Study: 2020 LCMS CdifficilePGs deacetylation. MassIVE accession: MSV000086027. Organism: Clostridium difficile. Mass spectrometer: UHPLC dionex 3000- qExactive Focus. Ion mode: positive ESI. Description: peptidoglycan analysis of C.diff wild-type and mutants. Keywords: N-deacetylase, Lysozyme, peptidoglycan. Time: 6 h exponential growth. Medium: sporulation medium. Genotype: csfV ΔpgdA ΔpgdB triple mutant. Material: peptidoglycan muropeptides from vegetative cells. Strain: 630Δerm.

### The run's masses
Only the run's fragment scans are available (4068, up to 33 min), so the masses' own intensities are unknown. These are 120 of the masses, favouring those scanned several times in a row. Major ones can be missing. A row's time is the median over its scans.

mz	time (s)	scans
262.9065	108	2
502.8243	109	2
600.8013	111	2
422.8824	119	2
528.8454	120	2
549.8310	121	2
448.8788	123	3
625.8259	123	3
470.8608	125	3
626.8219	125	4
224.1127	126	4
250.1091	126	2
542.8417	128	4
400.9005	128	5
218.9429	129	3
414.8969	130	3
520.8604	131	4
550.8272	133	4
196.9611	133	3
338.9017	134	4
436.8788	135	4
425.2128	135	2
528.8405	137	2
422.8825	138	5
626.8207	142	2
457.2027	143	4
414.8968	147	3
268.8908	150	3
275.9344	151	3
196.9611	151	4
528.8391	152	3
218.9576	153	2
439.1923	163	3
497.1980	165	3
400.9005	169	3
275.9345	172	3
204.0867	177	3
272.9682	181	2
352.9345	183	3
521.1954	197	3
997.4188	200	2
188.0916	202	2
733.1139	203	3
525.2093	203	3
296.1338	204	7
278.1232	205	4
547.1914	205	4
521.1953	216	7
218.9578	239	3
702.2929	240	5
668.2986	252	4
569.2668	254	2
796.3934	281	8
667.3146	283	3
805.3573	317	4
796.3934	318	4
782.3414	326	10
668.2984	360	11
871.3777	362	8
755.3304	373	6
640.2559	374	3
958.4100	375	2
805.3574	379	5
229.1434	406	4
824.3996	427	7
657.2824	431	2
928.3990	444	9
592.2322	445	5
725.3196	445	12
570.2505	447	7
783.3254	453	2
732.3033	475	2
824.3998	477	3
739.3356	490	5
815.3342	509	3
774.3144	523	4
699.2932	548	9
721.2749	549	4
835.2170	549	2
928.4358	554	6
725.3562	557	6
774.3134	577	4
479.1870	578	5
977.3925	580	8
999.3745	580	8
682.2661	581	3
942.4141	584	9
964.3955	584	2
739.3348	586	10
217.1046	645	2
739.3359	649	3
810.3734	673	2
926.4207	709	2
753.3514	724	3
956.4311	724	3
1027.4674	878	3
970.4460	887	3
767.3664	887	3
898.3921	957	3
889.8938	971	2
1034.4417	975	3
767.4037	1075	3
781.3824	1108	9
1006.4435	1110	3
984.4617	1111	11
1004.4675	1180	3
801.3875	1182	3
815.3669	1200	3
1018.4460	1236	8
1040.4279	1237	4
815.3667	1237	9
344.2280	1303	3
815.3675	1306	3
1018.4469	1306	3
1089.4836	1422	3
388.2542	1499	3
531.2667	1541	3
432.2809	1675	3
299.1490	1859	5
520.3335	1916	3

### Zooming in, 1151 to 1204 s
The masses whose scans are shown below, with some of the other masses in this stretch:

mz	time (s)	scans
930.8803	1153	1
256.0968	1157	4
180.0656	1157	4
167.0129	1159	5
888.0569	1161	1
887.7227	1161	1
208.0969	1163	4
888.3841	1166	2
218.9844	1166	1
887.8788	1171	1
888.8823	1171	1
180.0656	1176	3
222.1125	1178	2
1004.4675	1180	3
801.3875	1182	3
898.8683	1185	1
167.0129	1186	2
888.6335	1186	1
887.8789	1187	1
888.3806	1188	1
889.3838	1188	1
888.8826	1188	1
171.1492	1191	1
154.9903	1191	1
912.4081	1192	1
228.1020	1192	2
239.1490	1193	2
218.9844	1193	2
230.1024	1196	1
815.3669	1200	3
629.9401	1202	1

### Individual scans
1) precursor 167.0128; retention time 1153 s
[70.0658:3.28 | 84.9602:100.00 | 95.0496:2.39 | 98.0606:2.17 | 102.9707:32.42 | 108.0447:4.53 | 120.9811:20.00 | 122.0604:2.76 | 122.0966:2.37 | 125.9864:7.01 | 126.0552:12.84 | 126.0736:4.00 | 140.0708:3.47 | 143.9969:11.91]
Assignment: Reads as calcium adduct ion (CaC5H7N2O2+). (p = 0.89)

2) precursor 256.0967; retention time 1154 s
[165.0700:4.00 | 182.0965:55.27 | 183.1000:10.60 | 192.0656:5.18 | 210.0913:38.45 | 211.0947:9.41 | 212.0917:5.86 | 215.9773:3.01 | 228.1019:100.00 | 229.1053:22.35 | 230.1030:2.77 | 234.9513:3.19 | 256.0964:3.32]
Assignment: Best ion formula, uncertain: C15H14NO3+. (p = 0.77)

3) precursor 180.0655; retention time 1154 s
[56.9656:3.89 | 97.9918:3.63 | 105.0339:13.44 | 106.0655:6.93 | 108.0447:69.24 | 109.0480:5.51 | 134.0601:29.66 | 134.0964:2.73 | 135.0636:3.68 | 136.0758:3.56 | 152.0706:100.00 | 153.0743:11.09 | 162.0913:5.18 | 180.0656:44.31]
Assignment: Ion C9H10NO3+, likely [M+H]+ of C9H9NO3; structure open. (p = 0.90)

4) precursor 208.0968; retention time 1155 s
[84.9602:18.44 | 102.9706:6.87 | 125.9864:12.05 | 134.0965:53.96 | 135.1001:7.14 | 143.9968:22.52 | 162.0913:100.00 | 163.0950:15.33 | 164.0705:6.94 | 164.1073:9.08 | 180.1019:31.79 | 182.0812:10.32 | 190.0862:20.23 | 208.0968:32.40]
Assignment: Ion C11H14NO3+, likely [M+H]+ of C11H13NO3; structure open. (p = 0.73)

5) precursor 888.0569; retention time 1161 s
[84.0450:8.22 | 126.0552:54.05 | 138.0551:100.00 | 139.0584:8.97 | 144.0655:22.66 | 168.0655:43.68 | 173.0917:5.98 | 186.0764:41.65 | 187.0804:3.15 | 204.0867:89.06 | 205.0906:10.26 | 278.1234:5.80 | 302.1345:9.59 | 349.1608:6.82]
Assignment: Fragments with one fitting formula: 168.0655 C8H10NO3+, 144.0655 C6H10NO3+, 138.0551 C7H8NO2+, 126.0552 C6H8NO2+, 84.0450 C4H6NO+.

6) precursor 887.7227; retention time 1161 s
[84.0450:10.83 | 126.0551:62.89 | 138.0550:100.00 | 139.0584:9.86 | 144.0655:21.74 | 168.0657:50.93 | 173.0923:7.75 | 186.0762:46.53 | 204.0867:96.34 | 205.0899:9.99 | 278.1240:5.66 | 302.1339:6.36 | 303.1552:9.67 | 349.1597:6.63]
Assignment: Fragments with one fitting formula: 168.0657 C8H10NO3+, 144.0655 C6H10NO3+, 138.0550 C7H8NO2+, 126.0551 C6H8NO2+, 84.0450 C4H6NO+.

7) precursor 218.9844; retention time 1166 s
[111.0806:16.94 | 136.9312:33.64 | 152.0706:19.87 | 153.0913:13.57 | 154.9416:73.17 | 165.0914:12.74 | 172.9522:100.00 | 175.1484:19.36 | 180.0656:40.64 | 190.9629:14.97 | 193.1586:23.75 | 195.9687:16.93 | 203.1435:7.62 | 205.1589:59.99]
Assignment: Unassigned.

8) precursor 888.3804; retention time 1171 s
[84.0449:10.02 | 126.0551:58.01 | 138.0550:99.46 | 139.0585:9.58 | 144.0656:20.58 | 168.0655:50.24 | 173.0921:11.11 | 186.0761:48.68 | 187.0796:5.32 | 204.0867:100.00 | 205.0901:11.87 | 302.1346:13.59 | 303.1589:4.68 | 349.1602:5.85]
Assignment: Fragments with one fitting formula: 173.0921 C7H13N2O3+, 168.0655 C8H10NO3+, 144.0656 C6H10NO3+, 138.0550 C7H8NO2+, 126.0551 C6H8NO2+.

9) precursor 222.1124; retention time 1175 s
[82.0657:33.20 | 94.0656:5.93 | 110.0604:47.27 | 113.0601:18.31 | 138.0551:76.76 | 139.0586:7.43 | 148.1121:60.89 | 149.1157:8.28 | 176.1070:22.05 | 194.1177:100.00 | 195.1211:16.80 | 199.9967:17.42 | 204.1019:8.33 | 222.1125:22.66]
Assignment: Ion C12H16NO3+, likely [M+H]+ of C12H15NO3; structure open. (p = 0.82)

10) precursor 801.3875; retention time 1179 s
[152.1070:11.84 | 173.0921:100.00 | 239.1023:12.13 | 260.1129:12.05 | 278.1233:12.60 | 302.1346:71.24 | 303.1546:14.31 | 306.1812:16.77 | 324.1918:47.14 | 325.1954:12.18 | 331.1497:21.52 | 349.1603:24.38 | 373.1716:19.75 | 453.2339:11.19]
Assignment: Fragments with one fitting formula: 173.0921 C7H13N2O3+, 152.1070 C9H14NO+.

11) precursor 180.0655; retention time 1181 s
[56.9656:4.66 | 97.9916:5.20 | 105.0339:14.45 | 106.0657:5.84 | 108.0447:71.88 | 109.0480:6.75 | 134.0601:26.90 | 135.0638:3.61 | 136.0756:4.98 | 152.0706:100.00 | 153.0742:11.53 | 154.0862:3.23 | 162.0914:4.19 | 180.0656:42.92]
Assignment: Ion C9H10NO3+, likely [M+H]+ of C9H9NO3; structure open. (p = 0.90)

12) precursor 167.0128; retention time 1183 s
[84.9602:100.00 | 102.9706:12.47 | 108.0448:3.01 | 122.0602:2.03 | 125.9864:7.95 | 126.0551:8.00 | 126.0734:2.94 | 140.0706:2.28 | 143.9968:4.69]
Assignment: Reads as calcium adduct ion (CaC5H7N2O2+). (p = 0.89)

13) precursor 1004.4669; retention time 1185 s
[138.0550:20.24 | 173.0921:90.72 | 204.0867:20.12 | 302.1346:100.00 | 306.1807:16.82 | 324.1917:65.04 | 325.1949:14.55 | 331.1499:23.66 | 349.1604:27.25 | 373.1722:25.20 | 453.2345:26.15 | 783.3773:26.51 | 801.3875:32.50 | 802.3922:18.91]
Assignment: Fragments with one fitting formula: 173.0921 C7H13N2O3+, 138.0550 C7H8NO2+.

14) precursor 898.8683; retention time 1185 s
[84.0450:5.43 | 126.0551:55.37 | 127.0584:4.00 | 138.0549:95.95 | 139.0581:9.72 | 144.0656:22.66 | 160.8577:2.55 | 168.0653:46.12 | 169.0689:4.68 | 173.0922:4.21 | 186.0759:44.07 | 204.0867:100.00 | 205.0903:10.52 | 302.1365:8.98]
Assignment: Fragments with one fitting formula: 144.0656 C6H10NO3+, 138.0549 C7H8NO2+, 126.0551 C6H8NO2+, 84.0450 C4H6NO+.

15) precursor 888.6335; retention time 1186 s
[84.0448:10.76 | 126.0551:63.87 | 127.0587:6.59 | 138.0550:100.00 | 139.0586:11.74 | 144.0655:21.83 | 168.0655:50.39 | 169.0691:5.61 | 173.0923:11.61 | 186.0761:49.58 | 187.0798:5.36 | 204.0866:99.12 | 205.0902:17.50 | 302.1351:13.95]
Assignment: Fragments with one fitting formula: 173.0923 C7H13N2O3+, 168.0655 C8H10NO3+, 144.0655 C6H10NO3+, 138.0550 C7H8NO2+, 126.0551 C6H8NO2+.

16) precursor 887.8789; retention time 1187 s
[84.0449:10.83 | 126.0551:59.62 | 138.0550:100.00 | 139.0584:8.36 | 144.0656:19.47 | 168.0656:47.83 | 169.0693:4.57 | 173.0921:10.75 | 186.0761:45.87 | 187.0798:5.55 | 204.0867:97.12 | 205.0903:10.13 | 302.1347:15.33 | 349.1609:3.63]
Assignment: Fragments with one fitting formula: 168.0656 C8H10NO3+, 144.0656 C6H10NO3+, 138.0550 C7H8NO2+, 126.0551 C6H8NO2+, 84.0449 C4H6NO+.

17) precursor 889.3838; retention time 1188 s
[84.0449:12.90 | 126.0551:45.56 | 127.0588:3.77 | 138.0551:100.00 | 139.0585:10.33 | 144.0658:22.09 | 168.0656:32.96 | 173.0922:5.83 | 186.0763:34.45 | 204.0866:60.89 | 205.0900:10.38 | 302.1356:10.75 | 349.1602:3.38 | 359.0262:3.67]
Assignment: Fragments with one fitting formula: 168.0656 C8H10NO3+, 144.0658 C6H10NO3+, 138.0551 C7H8NO2+, 126.0551 C6H8NO2+, 84.0449 C4H6NO+.

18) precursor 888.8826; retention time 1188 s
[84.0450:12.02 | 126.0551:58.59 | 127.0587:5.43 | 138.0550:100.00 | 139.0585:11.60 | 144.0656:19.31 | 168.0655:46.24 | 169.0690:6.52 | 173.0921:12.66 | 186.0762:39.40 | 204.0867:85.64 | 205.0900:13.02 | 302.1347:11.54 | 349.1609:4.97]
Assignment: Fragments with one fitting formula: 173.0921 C7H13N2O3+, 168.0655 C8H10NO3+, 144.0656 C6H10NO3+, 138.0550 C7H8NO2+, 126.0551 C6H8NO2+.

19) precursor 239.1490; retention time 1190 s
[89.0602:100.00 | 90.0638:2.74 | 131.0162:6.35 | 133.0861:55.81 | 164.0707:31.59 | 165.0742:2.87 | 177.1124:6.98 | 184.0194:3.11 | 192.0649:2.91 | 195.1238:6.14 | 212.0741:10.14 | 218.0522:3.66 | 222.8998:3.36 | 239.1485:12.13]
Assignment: Fragments with one fitting formula: 133.0861 C6H13O3+, 89.0602 C4H9O2+. Commonly read as 133.0861 (polyethylene glycol unit), 89.0602 (polyethylene glycol unit), though other structures fit.

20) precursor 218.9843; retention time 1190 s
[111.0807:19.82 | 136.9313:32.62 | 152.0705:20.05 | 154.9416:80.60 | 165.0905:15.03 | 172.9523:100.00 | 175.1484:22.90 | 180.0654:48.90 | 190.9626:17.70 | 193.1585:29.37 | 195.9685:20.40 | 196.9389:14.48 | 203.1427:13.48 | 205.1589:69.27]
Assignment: No annotation.

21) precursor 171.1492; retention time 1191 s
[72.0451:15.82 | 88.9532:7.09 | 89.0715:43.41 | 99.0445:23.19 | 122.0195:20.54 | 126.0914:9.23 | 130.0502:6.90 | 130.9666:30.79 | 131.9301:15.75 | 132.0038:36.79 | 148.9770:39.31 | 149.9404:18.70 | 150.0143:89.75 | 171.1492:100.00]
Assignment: Mass differences fit C2H7N to 126.0914. Fragments with one fitting formula: 126.0914 C7H12NO+, 89.0715 C3H9N2O+, 72.0451 C3H6NO+.

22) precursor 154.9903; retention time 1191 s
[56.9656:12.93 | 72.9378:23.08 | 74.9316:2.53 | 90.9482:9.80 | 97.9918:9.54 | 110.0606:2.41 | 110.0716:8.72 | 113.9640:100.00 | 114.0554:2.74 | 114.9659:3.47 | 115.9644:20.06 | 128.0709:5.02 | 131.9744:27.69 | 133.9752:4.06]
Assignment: No confident match or formula.

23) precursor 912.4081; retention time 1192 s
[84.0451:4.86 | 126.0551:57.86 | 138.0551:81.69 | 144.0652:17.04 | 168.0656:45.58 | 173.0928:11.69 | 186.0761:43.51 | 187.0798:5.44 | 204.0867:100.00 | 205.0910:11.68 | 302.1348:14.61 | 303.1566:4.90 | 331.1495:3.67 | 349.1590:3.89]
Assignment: Fragments with one fitting formula: 168.0656 C8H10NO3+, 144.0652 C6H10NO3+, 138.0551 C7H8NO2+, 126.0551 C6H8NO2+.

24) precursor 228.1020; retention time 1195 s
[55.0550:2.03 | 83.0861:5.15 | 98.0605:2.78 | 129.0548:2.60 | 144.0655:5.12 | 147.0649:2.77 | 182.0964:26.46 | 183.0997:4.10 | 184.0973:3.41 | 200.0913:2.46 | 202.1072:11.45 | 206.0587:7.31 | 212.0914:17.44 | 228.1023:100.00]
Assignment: Ion C14H14NO2+, likely [M+H]+ of C14H13NO2; structure open.

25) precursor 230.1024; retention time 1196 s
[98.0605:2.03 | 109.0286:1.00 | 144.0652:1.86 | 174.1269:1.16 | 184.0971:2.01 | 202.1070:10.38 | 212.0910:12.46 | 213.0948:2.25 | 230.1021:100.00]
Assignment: Best ion formula, uncertain: C10H16NO5+. (p = 0.89)

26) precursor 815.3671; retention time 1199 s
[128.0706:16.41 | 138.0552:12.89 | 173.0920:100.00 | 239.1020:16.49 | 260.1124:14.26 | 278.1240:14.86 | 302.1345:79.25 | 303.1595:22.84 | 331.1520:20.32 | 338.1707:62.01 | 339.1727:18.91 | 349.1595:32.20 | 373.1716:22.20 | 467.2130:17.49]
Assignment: Fragments with one fitting formula: 173.0920 C7H13N2O3+, 138.0552 C7H8NO2+, 128.0706 C6H10NO2+.

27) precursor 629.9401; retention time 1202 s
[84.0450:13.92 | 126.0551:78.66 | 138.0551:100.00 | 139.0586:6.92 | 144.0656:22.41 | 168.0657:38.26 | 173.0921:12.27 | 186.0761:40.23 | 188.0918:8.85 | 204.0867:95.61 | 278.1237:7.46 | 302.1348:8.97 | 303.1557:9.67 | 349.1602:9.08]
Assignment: Fragments with one fitting formula: 168.0657 C8H10NO3+, 144.0656 C6H10NO3+, 138.0551 C7H8NO2+, 126.0551 C6H8NO2+, 84.0450 C4H6NO+.

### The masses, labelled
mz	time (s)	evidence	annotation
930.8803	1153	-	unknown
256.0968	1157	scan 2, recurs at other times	tentatively C15H14NO3+ (perhaps background, or a peak's tail)
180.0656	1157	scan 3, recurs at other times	probably C9H9NO3 [M+H]+ (perhaps background, or a peak's tail)
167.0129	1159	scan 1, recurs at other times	probably a calcium adduct ion (perhaps background, or a peak's tail)
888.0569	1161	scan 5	unknown
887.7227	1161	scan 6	unknown
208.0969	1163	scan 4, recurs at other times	probably C11H13NO3 [M+H]+ (perhaps background, or a peak's tail)
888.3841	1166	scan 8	unknown
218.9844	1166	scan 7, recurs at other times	unknown (perhaps background, or a peak's tail)
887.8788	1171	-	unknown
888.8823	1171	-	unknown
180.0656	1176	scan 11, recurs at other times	probably C9H9NO3 [M+H]+ (perhaps background, or a peak's tail)
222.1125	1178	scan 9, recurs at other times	probably C12H15NO3 [M+H]+ (perhaps background, or a peak's tail)
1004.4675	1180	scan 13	unknown
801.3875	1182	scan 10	unknown
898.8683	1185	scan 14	unknown
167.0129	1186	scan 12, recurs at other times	probably a calcium adduct ion (perhaps background, or a peak's tail)
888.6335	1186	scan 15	unknown
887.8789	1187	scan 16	unknown
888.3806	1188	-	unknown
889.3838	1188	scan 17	unknown
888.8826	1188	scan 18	unknown
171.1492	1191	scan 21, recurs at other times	unknown (perhaps background, or a peak's tail)
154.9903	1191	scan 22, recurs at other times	unknown (perhaps background, or a peak's tail)
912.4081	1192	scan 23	unknown
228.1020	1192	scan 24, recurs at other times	probably C14H13NO2 [M+H]+ (perhaps background, or a peak's tail)
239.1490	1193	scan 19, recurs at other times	unknown (perhaps background, or a peak's tail)
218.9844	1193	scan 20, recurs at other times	unknown (perhaps background, or a peak's tail)
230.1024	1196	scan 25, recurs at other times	tentatively C10H16NO5+ (perhaps background, or a peak's tail)
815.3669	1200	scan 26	unknown
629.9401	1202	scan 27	unknown